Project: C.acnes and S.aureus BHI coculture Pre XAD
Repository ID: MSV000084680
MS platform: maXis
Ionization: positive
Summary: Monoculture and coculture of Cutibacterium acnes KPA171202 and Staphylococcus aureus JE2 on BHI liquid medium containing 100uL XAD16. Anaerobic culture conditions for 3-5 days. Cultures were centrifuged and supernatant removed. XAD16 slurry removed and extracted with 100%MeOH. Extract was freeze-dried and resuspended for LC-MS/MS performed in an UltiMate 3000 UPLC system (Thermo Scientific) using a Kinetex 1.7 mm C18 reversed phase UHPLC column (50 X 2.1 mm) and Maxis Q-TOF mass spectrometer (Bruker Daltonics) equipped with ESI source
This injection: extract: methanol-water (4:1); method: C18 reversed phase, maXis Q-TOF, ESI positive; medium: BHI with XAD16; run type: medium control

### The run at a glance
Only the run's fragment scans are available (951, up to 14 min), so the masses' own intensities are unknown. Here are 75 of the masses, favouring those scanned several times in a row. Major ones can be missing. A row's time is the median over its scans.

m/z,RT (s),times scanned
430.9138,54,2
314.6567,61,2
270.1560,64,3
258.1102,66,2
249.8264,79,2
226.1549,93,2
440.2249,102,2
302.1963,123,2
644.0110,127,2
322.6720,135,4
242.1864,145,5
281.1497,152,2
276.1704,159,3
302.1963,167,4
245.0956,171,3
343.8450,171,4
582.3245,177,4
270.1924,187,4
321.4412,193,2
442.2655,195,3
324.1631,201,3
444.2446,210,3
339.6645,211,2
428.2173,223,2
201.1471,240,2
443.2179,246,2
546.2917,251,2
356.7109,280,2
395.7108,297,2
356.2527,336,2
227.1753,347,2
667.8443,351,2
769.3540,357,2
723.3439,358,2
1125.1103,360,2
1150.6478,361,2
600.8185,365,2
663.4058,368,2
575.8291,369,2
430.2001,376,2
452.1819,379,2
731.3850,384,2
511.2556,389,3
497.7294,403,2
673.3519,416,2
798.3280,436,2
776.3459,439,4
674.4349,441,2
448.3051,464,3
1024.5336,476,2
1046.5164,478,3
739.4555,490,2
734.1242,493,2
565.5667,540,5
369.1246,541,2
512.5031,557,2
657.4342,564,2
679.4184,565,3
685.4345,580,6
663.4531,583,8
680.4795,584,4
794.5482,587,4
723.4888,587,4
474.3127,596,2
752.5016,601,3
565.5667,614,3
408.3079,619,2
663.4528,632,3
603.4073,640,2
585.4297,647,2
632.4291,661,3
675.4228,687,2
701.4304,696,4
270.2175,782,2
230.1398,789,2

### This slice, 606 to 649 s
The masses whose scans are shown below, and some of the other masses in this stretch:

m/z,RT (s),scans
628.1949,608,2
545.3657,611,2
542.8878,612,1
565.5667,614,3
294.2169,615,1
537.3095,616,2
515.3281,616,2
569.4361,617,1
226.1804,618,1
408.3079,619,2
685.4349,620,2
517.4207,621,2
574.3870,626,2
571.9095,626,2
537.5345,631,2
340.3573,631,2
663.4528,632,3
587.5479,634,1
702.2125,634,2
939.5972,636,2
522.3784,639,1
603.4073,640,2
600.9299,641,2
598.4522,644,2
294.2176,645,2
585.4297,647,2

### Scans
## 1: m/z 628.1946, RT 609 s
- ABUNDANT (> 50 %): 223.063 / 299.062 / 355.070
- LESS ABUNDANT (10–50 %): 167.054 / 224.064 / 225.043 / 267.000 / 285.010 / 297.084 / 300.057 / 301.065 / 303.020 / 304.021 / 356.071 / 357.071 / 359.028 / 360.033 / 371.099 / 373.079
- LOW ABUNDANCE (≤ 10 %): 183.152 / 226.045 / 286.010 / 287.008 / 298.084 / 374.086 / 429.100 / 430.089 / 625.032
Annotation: Likely siloxane background ion.

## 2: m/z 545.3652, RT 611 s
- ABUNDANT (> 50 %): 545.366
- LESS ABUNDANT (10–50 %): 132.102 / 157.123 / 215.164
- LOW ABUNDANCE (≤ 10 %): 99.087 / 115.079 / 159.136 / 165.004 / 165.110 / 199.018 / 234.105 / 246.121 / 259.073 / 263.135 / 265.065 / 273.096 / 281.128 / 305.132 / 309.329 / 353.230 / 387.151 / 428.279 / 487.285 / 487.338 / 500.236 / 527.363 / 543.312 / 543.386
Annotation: Tentative composition C27H54NaO9+. This ion alone may not settle the call.

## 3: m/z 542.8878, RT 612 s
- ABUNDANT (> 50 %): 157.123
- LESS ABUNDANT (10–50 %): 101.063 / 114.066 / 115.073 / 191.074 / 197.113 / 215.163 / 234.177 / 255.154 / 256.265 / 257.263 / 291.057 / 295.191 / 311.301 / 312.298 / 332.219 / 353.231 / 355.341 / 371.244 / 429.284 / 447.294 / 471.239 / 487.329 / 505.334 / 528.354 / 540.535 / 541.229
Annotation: Small ions: 157.123 C9H17O2+, 114.066 C4H8N3O+. Formula: undetermined. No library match.

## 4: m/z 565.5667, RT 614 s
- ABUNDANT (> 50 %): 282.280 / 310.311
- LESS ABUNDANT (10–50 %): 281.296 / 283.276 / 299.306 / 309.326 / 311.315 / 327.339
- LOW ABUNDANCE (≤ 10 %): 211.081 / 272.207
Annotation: [M+H]+ of C36H72N2O2; probably N-[2-(hexadecanoylamino)ethyl]octadecanamide, CCCCCCCCCCCCCCCCCC(=O)NCCNC(=O)CCCCCCCCCCCCCCC or a near isomer.
Fragment ions:
  327.339 = C20H43N2O+
  310.311 = C20H40NO+
  309.326 = C20H41N2+
  299.306 = C18H39N2O+
  282.280 = C18H36NO+
  281.296 = C18H37N2+

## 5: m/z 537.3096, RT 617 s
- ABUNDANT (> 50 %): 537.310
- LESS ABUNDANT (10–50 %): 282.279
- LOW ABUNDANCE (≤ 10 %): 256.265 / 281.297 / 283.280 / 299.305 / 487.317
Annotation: Tentative composition C31H47NaO4P+. This ion alone may not settle the call.

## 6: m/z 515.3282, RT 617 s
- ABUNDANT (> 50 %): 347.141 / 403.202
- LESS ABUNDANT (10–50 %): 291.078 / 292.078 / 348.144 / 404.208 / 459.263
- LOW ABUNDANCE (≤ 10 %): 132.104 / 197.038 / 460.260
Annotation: Ion C31H48O4P+, likely [M+H]+ of C31H47O4P; structure open.
Chance of each structure for C31H47O4P [M+H]+:
  CC(=O)CP(=O)(Oc1ccc(C(C)(C)C)cc1C(C)(C)C)Oc1ccc(C(C)(C)C)cc1C(C)(C)C (in silico) (6%)
  CC(C)(C)c1cc2c(c(C(C)(C)C)c1)OP(=O)(O)Oc1c(cc(C(C)(C)C)cc1C(C)(C)C)CCC2 (6%)
  none of these (88%)
Fragment ions:
  403.202 = C23H32O4P+ (C8H16 lost)
  347.141 = C19H24O4P+ (C12H24 lost)
  291.078 = C15H16O4P+

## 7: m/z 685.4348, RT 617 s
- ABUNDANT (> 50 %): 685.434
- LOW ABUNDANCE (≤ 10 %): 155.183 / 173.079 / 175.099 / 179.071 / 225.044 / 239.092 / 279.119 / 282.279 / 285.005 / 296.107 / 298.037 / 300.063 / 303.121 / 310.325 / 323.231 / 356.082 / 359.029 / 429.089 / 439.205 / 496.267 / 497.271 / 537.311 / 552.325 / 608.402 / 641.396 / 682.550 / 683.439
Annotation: Tentative composition C42H63NaO4P+. This ion alone may not settle the call.

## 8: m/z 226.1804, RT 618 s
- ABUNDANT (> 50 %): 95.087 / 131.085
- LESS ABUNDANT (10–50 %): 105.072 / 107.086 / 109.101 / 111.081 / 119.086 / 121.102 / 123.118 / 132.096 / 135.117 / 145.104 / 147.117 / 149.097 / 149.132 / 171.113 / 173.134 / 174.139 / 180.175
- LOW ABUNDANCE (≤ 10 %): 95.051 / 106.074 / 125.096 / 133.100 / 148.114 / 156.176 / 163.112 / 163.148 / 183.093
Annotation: Ion formula C13H24NO2+; adduct and structure open. This scan alone may not settle the call.
Fragment ions:
  180.175 = C12H22N+ (CH2O2 lost)
  163.148 = C12H19+ (CH5NO2 lost)
  163.112 = C11H15O+
  149.132 = C11H17+ (C2H7NO2 lost)
  149.097 = C10H13O+
  147.117 = C11H15+
  135.117 = C10H15+ (C3H9NO2 lost)
  131.085 = C10H11+
  125.096 = C8H13O+ (C5H11NO lost)
  121.102 = C9H13+ (C4H11NO2 lost)
  119.086 = C9H11+
  111.081 = C7H11O+ (C6H13NO lost)
  109.101 = C8H13+ (C5H11NO2 lost)
  107.086 = C8H11+ (C5H13NO2 lost)

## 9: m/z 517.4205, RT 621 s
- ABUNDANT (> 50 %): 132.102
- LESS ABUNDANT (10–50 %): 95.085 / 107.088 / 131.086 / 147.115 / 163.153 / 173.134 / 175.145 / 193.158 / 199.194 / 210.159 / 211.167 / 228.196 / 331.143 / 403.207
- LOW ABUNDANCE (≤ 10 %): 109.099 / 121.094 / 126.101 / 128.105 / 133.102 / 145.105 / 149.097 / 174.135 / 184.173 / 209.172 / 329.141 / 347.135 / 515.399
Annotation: Small ions: 174.135 C6H16N5O+, 132.102 C6H14NO2+, 131.086 C10H11+, 95.085 C7H11+. Formula: undetermined. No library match.

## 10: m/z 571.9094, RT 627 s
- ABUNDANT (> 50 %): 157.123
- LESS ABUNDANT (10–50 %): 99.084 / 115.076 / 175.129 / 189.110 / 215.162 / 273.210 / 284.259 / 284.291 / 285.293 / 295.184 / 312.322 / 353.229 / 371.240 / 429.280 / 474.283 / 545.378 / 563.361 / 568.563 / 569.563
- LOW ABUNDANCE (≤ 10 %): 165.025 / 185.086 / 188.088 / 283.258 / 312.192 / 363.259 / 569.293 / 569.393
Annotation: Small ions: 157.123 C9H17O2+, 115.076 C6H11O2+. Formula: undetermined. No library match.

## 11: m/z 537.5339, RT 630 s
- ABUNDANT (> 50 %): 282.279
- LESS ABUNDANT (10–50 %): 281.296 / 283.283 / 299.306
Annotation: Tentatively N-[2-(hexadecanoylamino)ethyl]hexadecanamide, CCCCCCCCCCCCCCCC(=O)NCCNC(=O)CCCCCCCCCCCCCCC or a related isomer (C34H68N2O2, [M+H]+). Class: Fatty Acyls.
Fragment ions:
  299.306 = C18H39N2O+
  282.279 = C18H36NO+
  281.296 = C18H37N2+

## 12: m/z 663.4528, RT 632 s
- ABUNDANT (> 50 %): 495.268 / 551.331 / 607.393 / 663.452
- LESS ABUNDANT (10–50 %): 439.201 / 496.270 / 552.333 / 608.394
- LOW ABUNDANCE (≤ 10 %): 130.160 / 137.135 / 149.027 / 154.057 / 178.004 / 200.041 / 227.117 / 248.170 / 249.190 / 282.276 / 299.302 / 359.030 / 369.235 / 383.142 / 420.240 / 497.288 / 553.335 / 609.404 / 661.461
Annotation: Likely Tris(2,4-di-tert-butylphenyl)phosphate, CC(C)(C)c1ccc(OP(=O)(Oc2ccc(C(C)(C)C)cc2C(C)(C)C)Oc2ccc(C(C)(C)C)cc2C(C)(C)C)c(C(C)(C)C)c1 (C42H63O4P, [M+H]+). Class: Organic phosphoric acids and derivatives.
Chance of each structure for C42H63O4P [M+H]+:
  Tris(2,4-di-tert-butylphenyl)phosphate, CC(C)(C)c1ccc(OP(=O)(Oc2ccc(C(C)(C)C)cc2C(C)(C)C)Oc2ccc(C(C)(C)C)cc2C(C)(C)C)c(C(C)(C)C)c1 (80%)
  none of these (20%)
Fragment ions:
  663.452 = C42H64O4P+ (precursor)
  609.404 = C38H58O4P+ (C4H6 lost)
  607.393 = C38H56O4P+ (C4H8 lost)
  551.331 = C34H48O4P+ (C8H16 lost)
  495.268 = C30H40O4P+ (C12H24 lost)
  439.201 = C26H32O4P+
  383.142 = C22H24O4P+

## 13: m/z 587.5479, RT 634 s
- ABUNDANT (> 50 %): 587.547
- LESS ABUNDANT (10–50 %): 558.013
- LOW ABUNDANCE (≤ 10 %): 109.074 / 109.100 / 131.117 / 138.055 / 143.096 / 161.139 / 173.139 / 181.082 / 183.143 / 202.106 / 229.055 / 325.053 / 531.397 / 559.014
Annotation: Ion formula C36H72N2NaO2+; adduct and structure open. This ion alone may not settle the call.

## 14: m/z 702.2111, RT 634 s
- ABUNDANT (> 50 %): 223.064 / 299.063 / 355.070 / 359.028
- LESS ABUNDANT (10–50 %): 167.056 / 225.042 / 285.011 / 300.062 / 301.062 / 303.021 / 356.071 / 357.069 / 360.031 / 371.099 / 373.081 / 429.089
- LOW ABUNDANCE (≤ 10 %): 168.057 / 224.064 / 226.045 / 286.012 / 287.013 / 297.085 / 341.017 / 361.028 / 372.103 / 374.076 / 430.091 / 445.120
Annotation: Likely siloxane background ion.

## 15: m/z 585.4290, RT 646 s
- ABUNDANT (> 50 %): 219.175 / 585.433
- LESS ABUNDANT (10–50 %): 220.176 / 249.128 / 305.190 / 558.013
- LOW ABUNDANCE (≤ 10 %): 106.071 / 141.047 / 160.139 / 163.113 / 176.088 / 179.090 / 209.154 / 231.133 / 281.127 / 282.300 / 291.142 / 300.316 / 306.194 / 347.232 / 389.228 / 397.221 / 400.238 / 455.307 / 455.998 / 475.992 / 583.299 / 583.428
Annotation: Tentative composition C40H57O3+.
Fragment ions:
  305.190 = C22H25O+
  249.128 = C18H17O+
  219.175 = C15H23O+
  209.154 = C13H21O2+
  163.113 = C11H15O+

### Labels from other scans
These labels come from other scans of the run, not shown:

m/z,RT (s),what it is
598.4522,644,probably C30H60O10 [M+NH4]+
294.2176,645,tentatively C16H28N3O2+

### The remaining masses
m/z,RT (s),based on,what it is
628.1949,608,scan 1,probably a siloxane background ion
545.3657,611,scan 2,tentatively C27H54NaO9+
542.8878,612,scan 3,unlabelled
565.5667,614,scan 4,"likely N-[2-(hexadecanoylamino)ethyl]octadecanamide or an isomer, C36H72N2O2 [M+H]+, usually a lab contaminant"
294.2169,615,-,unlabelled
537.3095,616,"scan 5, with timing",probably [M+Na]+ of the molecule that gives 515.3281 (C31H47O4P)
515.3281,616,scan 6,probably C31H47O4P [M+H]+
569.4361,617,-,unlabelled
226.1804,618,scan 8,probably C13H24NO2+
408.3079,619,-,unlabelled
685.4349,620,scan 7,tentatively C42H63NaO4P+
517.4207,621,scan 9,unlabelled
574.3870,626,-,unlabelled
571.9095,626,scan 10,unlabelled
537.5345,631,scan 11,"tentatively N-[2-(hexadecanoylamino)ethyl]hexadecanamide or an isomer, C34H68N2O2 [M+H]+, usually a lab contaminant"
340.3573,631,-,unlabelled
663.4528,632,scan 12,"likely Tris(2,4-di-tert-butylphenyl)phosphate, C42H63O4P [M+H]+, usually a lab contaminant"
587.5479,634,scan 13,probably C36H72N2NaO2+
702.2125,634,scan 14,probably a siloxane background ion
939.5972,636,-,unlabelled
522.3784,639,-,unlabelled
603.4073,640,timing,probably [M+Na]+ of the molecule that gives 598.4522 (C30H60O10)
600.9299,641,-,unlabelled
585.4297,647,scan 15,tentatively C40H57O3+

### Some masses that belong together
- At 616 s, 2 masses probably come from one molecule, C31H47O4P: 515.3281 [M+H]+ and 537.3095 [M+Na]+.
- At 644 s, 2 masses probably come from one molecule, C30H60O10: 598.4522 [M+NH4]+ and 603.4073 [M+Na]+.